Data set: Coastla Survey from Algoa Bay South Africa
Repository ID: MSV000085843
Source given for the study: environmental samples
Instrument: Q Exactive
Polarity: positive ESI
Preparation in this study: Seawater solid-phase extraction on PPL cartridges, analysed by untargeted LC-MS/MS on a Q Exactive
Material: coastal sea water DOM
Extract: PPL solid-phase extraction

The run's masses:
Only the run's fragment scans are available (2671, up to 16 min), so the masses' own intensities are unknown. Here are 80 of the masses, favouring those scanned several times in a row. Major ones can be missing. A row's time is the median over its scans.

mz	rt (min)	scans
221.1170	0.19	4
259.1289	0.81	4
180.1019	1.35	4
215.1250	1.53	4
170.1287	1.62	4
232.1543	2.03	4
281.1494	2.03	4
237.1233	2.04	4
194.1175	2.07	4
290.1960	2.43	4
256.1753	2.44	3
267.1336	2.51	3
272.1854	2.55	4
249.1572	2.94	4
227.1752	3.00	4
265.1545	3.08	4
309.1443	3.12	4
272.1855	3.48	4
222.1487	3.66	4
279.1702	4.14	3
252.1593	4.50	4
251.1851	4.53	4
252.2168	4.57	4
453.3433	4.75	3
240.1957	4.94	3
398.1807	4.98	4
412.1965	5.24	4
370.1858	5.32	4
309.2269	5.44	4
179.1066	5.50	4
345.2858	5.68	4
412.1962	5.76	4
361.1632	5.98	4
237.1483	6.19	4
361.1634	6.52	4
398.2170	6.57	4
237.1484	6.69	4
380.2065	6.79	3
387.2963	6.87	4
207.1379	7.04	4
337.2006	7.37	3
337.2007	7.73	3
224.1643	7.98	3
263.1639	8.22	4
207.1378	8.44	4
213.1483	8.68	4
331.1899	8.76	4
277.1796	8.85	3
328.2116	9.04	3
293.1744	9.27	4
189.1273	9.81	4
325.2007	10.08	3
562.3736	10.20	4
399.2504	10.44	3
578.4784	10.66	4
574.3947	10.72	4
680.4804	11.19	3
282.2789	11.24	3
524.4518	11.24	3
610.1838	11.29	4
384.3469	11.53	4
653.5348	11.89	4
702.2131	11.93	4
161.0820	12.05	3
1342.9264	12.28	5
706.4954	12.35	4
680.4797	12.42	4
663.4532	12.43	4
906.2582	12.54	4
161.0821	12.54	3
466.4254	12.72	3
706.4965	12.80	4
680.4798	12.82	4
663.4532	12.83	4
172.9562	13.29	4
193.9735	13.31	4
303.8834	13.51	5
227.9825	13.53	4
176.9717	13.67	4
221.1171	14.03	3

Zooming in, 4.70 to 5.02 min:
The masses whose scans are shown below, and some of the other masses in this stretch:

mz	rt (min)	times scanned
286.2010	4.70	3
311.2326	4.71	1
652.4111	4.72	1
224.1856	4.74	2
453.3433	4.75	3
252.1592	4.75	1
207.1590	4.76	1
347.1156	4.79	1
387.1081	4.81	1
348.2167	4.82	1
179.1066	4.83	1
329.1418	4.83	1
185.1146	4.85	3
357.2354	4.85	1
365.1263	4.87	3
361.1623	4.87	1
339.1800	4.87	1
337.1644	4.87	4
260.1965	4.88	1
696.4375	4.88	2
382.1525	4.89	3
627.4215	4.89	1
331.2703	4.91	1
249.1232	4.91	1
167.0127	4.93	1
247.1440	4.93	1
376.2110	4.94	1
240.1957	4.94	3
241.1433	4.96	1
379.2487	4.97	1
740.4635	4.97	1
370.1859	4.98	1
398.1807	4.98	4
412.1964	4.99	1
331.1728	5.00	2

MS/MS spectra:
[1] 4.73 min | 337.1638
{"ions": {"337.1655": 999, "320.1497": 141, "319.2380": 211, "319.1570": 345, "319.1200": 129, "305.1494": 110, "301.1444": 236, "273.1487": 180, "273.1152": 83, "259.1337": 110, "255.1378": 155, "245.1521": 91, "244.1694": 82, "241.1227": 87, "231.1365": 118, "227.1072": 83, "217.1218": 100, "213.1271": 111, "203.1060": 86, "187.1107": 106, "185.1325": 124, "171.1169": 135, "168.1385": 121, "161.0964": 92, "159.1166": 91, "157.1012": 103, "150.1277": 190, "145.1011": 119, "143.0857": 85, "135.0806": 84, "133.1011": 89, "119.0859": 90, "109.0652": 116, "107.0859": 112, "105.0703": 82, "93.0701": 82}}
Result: C18H25O6+; most likely C18H24O6 as [M+H]+. No structure assigned. This scan alone may not settle the call.
Peaks: 337.1655 = C18H25O6+ (precursor); 301.1444 = C18H21O4+ (loss of 2 H2O); 273.1487 = C17H21O3+ (loss of CH2O2 + H2O); 259.1337 = C16H19O3+ (loss of C2H6O3); 255.1378 = C17H19O2+; 241.1227 = C16H17O2+; 227.1072 = C15H15O2+; 213.1271 = C15H17O+; 185.1325 = C14H17+; 171.1169 = C13H15+; 161.0964 = C11H13O+; 159.1166 = C12H15+; 157.1012 = C12H13+; 143.0857 = C11H11+; 135.0806 = C9H11O+; 119.0859 = C9H11+; 109.0652 = C7H9O+; 107.0859 = C8H11+; 105.0703 = C8H9+; 93.0701 = C7H9+

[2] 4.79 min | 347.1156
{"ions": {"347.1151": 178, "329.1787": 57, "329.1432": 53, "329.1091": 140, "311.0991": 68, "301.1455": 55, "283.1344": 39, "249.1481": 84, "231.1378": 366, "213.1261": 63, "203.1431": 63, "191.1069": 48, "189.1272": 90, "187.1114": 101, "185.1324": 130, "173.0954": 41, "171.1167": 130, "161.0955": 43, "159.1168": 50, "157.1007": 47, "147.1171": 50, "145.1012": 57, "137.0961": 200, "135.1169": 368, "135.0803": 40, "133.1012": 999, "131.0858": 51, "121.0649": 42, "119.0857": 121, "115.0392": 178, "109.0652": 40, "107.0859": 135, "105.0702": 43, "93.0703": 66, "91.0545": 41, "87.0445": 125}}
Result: Fragments with one fitting formula: 171.1167 C13H15+, 147.1171 C11H15+, 137.0961 C9H13O+, 135.1169 C10H15+, 131.0858 C10H11+, 119.0857 C9H11+, 115.0392 C5H7O3+, 107.0859 C8H11+, 93.0703 C7H9+, 87.0445 C4H7O2+. Ranked ion formulas (unconfirmed): C15H23O7S+, score 0.27; C18H20ClN2O3+, score 0.12. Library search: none.

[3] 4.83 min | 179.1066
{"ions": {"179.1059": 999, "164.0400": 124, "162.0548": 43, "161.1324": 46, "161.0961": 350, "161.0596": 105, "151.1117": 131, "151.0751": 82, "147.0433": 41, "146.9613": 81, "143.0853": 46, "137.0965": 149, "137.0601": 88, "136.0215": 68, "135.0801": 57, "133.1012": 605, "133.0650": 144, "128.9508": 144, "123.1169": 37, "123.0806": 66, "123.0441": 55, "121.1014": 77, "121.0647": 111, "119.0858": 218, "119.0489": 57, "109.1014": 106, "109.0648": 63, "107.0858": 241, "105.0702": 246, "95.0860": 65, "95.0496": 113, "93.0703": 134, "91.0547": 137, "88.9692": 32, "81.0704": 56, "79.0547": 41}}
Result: C11H15O2+; most likely C11H14O2 as [M+H]+. No structure assigned.
Ranked candidates: 0.19 Loliolide, CC1(C)CC(O)CC2(C)OC(=O)C=C12 as [M+H-H2O]+; 0.04 4a,7-dimethyl-6,8a-dihydro-5H-chromen-2-one, CC1=CC2OC(=O)C=CC2(C)CC1 as [M+H]+; 0.77 something else
Peaks: 179.1059 = C11H15O2+ (precursor); 161.0961 = C11H13O+ (loss of H2O); 151.1117 = C10H15O+ (loss of CO); 151.0751 = C9H11O2+ (loss of C2H4); 143.0853 = C11H11+ (loss of 2 H2O); 137.0965 = C9H13O+ (loss of C2H2O); 137.0601 = C8H9O2+ (loss of C3H6); 135.0801 = C9H11O+ (loss of C2H4O); 133.0650 = C9H9O+ (loss of C2H6O); 123.1169 = C9H15+ (loss of C2O2); 123.0806 = C8H11O+ (loss of C3H4O); 123.0441 = C7H7O2+ (loss of C4H8); 121.0647 = C8H9O+ (loss of C3H6O); 119.0858 = C9H11+ (loss of C2H4O2); 119.0489 = C8H7O+ (loss of C3H8O); 109.1014 = C8H13+ (loss of C3H2O2); 109.0648 = C7H9O+ (loss of C4H6O); 107.0858 = C8H11+ (loss of C3H4O2); 105.0702 = C8H9+ (loss of C3H6O2); 95.0860 = C7H11+ (loss of C4H4O2); 95.0496 = C6H7O+ (loss of C5H8O); 93.0703 = C7H9+ (loss of C4H6O2); 91.0547 = C7H7+ (loss of C4H8O2); 81.0704 = C6H9+ (loss of C5H6O2); 79.0547 = C6H7+

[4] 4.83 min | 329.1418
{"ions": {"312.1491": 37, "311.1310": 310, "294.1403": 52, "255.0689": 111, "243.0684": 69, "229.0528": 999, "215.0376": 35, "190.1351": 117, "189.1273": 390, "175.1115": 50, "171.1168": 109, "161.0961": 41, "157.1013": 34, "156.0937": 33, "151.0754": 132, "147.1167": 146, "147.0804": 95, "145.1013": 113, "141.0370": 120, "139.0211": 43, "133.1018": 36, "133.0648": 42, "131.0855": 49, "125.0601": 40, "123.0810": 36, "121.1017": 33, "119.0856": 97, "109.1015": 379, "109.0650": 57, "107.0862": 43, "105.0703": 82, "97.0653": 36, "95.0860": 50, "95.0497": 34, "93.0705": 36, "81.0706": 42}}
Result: Losses from the precursor: H2O to 311.1310. Ranked ion formulas (unconfirmed): C16H25O5S+, score 0.85; C19H22ClN2O+, score 0.14. The first would be C16H24O5S as [M+H]+. If C16H25O5S+: peaks explained: 311.1310 C16H23O4S+, 255.0689 C12H15O4S+, 243.0684 C11H15O4S+, 229.0528 C10H13O4S+, 189.1273 C13H17O+, 175.1115 C12H15O+, 171.1168 C13H15+, 161.0961 C11H13O+, 151.0754 C9H11O2+, 147.1167 C11H15+, 147.0804 C10H11O+, 141.0370 C7H9OS+, 139.0211 C7H7OS+, 133.0648 C9H9O+, 131.0855 C10H11+, 119.0856 C9H11+, 109.1015 C8H13+, 109.0650 C7H9O+, 107.0862 C8H11+, 105.0703 C8H9+, 95.0860 C7H11+, 81.0706 C6H9+. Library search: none.

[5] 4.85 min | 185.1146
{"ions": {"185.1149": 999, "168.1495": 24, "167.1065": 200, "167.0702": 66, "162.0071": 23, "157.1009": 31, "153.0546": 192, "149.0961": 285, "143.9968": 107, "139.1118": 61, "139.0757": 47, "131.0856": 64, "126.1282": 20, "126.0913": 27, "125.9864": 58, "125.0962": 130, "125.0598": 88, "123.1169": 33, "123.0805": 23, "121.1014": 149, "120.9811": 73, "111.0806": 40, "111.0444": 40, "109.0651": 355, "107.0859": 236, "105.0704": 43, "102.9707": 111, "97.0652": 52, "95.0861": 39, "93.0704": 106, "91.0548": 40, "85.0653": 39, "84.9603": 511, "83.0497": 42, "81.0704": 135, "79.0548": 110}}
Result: Fragments with one fitting formula: 126.0913 C7H12NO+, 125.0598 C7H9O2+, 111.0806 C7H11O+, 111.0444 C6H7O2+, 109.0651 C7H9O+. No confident formula. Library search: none.

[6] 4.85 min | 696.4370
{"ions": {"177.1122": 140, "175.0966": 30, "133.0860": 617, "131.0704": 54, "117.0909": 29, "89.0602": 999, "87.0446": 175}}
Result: [M+NH4]+ of C30H62O16, probably HO-PEG15-OH, OCCOCCOCCOCCOCCOCCOCCOCCOCCOCCOCCOCCOCCOCCOCCO. Class: Organooxygen compounds.
Ranked candidates for C30H62O16 [M+NH4]+: 0.89 HO-PEG15-OH, OCCOCCOCCOCCOCCOCCOCCOCCOCCOCCOCCOCCOCCOCCOCCO; 0.11 something else
Peaks: 177.1122 = C8H17O4+ (*CCOCCOCCOCCO); 131.0704 = C6H11O3+; 89.0602 = C4H9O2+ (*CCOCCO); 87.0446 = C4H7O2+

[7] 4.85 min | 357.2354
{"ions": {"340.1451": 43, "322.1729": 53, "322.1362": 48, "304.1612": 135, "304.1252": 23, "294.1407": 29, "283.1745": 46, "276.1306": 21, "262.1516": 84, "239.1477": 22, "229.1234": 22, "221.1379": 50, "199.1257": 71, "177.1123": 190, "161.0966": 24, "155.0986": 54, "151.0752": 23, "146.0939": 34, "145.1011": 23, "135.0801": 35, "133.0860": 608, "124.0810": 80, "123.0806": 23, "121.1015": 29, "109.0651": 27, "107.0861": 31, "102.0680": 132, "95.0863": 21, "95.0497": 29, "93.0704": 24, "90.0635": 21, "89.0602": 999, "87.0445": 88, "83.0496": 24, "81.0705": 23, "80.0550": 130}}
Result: Fragments with one fitting formula: 89.0602 C4H9O2+, 87.0445 C4H7O2+. No confident formula. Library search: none.

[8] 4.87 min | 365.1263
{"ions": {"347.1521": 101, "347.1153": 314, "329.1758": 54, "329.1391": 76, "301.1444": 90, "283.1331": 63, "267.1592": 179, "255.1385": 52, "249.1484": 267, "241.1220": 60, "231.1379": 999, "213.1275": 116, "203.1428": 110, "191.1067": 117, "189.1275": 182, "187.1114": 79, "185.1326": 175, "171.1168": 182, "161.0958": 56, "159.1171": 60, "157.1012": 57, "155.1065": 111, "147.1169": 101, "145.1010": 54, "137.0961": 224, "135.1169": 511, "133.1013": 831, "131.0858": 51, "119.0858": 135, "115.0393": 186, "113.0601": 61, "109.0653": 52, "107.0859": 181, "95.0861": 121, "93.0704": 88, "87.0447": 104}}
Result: C15H25O8S+; most likely C15H24O8S as [M+H]+. No structure assigned. This ion alone may not settle the call.
Peaks: 267.1592 = C15H23O4+ (loss of H2O4S); 203.1428 = C14H19O+; 191.1067 = C12H15O2+; 189.1275 = C13H17O+; 187.1114 = C13H15O+; 185.1326 = C14H17+; 171.1168 = C13H15+; 161.0958 = C11H13O+; 159.1171 = C12H15+; 157.1012 = C12H13+; 155.1065 = C9H15O2+; 147.1169 = C11H15+; 137.0961 = C9H13O+; 135.1169 = C10H15+; 131.0858 = C10H11+; 119.0858 = C9H11+; 115.0393 = C5H7O3+; 113.0601 = C6H9O2+; 109.0653 = C7H9O+; 107.0859 = C8H11+; 95.0861 = C7H11+; 93.0704 = C7H9+; 87.0447 = C4H7O2+

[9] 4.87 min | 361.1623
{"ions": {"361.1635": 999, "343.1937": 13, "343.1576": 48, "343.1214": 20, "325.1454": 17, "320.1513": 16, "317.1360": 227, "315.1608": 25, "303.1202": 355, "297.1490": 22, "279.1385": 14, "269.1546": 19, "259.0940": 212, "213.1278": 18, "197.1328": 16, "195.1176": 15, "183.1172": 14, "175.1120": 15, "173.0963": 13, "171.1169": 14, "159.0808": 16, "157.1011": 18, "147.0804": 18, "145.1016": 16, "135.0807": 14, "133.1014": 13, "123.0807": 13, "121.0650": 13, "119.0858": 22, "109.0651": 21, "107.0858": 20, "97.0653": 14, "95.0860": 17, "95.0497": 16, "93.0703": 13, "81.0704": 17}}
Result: C18H26NaO6+; most likely C18H26O6 as [M+Na]+. No structure assigned. This ion alone may not settle the call.
Peaks: 361.1635 = C18H26NaO6+ (precursor); 317.1360 = C16H22NaO5+ (loss of C2H4O); 303.1202 = C15H20NaO5+ (loss of C3H6O); 269.1546 = C18H21O2+; 259.0940 = C13H16NaO4+; 213.1278 = C15H17O+; 197.1328 = C15H17+; 195.1176 = C15H15+; 183.1172 = C14H15+; 175.1120 = C12H15O+; 159.0808 = C11H11O+; 157.1011 = C12H13+; 147.0804 = C10H11O+; 119.0858 = C9H11+; 109.0651 = C7H9O+; 107.0858 = C8H11+; 95.0860 = C7H11+; 95.0497 = C6H7O+; 81.0704 = C6H9+

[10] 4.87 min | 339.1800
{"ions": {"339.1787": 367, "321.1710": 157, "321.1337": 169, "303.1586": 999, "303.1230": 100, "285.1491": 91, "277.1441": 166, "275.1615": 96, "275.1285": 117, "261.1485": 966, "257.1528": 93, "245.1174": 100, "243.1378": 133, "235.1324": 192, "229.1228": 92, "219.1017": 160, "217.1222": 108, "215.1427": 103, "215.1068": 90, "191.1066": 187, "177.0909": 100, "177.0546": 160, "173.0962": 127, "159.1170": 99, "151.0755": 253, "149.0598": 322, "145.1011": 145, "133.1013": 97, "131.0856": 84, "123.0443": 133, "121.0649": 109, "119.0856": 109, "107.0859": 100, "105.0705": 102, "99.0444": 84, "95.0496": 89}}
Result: Appears at about the same time as scan 9, and together they fit one molecule, C18H26O6, as [M+Na]+ there and [M+H]+ here. So this ion is probably C18H27O6+.
Peaks: 339.1787 = C18H27O6+ (precursor); 321.1710 = C18H25O5+ (loss of H2O); 285.1491 = C18H21O3+ (loss of 3 H2O); 277.1441 = C16H21O4+ (loss of C2H6O2); 275.1285 = C16H19O4+; 261.1485 = C16H21O3+ (loss of C2H6O3); 245.1174 = C15H17O3+; 243.1378 = C16H19O2+; 229.1228 = C15H17O2+; 219.1017 = C13H15O3+; 217.1222 = C14H17O2+; 215.1427 = C15H19O+; 191.1066 = C12H15O2+; 177.0909 = C11H13O2+; 177.0546 = C10H9O3+; 173.0962 = C12H13O+; 159.1170 = C12H15+; 151.0755 = C9H11O2+; 149.0598 = C9H9O2+; 131.0856 = C10H11+; 123.0443 = C7H7O2+; 121.0649 = C8H9O+; 119.0856 = C9H11+; 107.0859 = C8H11+; 105.0705 = C8H9+; 99.0444 = C5H7O2+; 95.0496 = C6H7O+

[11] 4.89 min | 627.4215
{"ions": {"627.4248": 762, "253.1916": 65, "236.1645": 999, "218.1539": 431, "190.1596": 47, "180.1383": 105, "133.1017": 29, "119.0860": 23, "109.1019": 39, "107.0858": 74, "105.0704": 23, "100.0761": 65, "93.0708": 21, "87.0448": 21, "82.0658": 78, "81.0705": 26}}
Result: Ranked ion formulas (unconfirmed): C33H59N2O9+, score 0.54. If C33H59N2O9+: fragment formulas: 253.1916 C14H25N2O2+, 236.1645 C14H22NO2+, 218.1539 C14H20NO+, 190.1596 C13H20N+, 180.1383 C11H18NO+, 107.0858 C8H11+, 100.0761 C5H10NO+, 82.0658 C5H8N+. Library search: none.

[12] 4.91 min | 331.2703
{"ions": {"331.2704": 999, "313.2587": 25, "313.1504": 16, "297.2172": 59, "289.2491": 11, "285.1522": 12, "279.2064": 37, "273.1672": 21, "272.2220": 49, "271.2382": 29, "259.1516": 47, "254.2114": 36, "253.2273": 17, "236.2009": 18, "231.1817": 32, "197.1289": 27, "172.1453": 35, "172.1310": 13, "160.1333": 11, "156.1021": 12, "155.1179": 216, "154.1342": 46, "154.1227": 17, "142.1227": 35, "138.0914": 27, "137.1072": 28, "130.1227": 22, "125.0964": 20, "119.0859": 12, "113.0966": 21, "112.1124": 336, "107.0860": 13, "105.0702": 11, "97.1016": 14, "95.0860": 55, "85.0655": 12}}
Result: Ranked ion formulas (unconfirmed): C16H35N4O3+, score 0.84. The first would be C16H34N4O3 as [M+H]+. If C16H35N4O3+: fragment formulas: 272.2220 C15H30NO3+, 271.2382 C15H31N2O2+, 254.2114 C15H28NO2+, 253.2273 C15H29N2O+, 236.2009 C15H26NO+, 231.1817 C10H23N4O2+, 172.1453 C8H18N3O+, 155.1179 C8H15N2O+, 154.1342 C8H16N3+, 154.1227 C9H16NO+, 142.1227 C8H16NO+, 138.0914 C8H12NO+, 137.1072 C8H13N2+, 130.1227 C7H16NO+, 125.0964 C8H13O+, 113.0966 C7H13O+, 112.1124 C7H14N+, 107.0860 C8H11+, 97.1016 C7H13+, 95.0860 C7H11+. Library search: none.

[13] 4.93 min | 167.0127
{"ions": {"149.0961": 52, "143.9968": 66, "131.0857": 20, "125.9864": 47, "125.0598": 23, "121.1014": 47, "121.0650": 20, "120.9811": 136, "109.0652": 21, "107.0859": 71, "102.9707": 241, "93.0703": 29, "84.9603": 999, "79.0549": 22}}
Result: Reads as inorganic or metal-containing ion.

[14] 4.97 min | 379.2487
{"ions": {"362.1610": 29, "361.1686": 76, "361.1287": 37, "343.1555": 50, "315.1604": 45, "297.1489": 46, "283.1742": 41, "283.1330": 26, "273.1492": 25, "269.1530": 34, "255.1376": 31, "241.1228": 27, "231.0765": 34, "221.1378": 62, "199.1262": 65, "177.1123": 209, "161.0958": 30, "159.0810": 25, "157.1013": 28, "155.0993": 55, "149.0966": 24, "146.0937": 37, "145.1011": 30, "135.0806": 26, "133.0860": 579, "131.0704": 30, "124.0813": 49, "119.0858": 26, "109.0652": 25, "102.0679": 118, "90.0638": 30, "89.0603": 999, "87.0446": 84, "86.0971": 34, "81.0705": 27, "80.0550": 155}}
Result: Tentative composition C22H35O5+.
Peaks: 87.0446 = C4H7O2+

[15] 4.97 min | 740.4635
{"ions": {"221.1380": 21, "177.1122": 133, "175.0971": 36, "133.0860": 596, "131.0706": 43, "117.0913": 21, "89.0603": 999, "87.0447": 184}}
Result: [M+NH4]+ of C32H66O17, probably HO-PEG16-OH, OCCOCCOCCOCCOCCOCCOCCOCCOCCOCCOCCOCCOCCOCCOCCOCCO. Class: Organooxygen compounds.
Ranked candidates for C32H66O17 [M+NH4]+: 0.84 HO-PEG16-OH, OCCOCCOCCOCCOCCOCCOCCOCCOCCOCCOCCOCCOCCOCCOCCOCCO; 0.16 something else
Peaks: 177.1122 = C8H17O4+ (*CCOCCOCCOCCO); 131.0706 = C6H11O3+; 89.0603 = C4H9O2+ (*CCOCCO); 87.0447 = C4H7O2+

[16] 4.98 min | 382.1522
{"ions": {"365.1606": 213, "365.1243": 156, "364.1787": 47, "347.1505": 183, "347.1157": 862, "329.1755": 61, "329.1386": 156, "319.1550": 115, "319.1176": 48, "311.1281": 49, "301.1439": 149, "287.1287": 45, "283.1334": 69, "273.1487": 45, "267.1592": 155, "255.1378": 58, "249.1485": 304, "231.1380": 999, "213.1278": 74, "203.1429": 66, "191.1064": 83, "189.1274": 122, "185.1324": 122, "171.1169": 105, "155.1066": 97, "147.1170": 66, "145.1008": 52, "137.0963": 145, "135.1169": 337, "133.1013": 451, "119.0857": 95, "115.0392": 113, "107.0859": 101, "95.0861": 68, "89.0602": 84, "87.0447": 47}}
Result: Comes out with scan 8, and the two masses fit one molecule, C15H24O8S, as [M+H]+ there and [M+NH4]+ here. So this ion is probably C15H28NO8S+.

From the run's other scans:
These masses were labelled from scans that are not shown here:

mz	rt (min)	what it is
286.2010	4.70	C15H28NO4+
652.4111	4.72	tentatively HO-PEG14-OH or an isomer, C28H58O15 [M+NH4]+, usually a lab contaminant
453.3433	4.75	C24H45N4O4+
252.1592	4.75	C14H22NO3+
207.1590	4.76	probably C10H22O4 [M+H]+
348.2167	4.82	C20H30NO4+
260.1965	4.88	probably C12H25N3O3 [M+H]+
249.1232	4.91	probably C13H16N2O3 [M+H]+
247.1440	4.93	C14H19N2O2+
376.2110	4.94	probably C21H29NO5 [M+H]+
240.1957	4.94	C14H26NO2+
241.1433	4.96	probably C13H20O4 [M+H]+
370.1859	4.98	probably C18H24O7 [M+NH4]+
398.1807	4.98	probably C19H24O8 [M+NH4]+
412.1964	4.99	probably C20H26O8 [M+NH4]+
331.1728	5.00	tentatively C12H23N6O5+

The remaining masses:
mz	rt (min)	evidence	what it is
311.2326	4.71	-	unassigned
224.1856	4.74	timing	probably [M+NH4]+ of the molecule that gives 207.1590 (C10H22O4)
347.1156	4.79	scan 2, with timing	probably [M+H-H2O]+ of the molecule that gives 365.1263 (C15H24O8S)
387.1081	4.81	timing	probably [M+Na]+ of the molecule that gives 365.1263 (C15H24O8S)
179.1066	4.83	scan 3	probably C11H14O2 [M+H]+
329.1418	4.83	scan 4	unassigned
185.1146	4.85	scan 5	unassigned
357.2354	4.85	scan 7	unassigned
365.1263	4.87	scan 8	probably C15H24O8S [M+H]+
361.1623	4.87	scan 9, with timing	probably [M+Na]+ of the molecule that gives 339.1800 (C18H26O6)
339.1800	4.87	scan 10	probably C18H26O6 [M+H]+
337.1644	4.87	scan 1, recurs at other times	probably C18H24O6 [M+H]+ (perhaps background, or a peak's tail)
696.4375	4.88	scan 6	likely HO-PEG15-OH, C30H62O16 [M+NH4]+, usually a lab contaminant
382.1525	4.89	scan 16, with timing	probably [M+NH4]+ of the molecule that gives 365.1263 (C15H24O8S)
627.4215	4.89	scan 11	unassigned
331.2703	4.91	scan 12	unassigned
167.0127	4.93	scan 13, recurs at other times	probably an inorganic or metal-containing ion (perhaps background, or a peak's tail)
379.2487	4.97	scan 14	tentatively C22H35O5+
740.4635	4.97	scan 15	likely HO-PEG16-OH, C32H66O17 [M+NH4]+, usually a lab contaminant

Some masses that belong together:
- At 4.76 min, 2 masses probably come from one molecule, C10H22O4: 207.1590 [M+H]+ and 224.1856 [M+NH4]+.
- At 4.87 min, 4 masses probably come from one molecule, C15H24O8S: 365.1263 [M+H]+, 387.1081 [M+Na]+, 382.1525 [M+NH4]+ and 347.1156 [M+H-H2O]+.
- At 4.87 min, 2 masses probably come from one molecule, C18H26O6: 339.1800 [M+H]+ and 361.1623 [M+Na]+.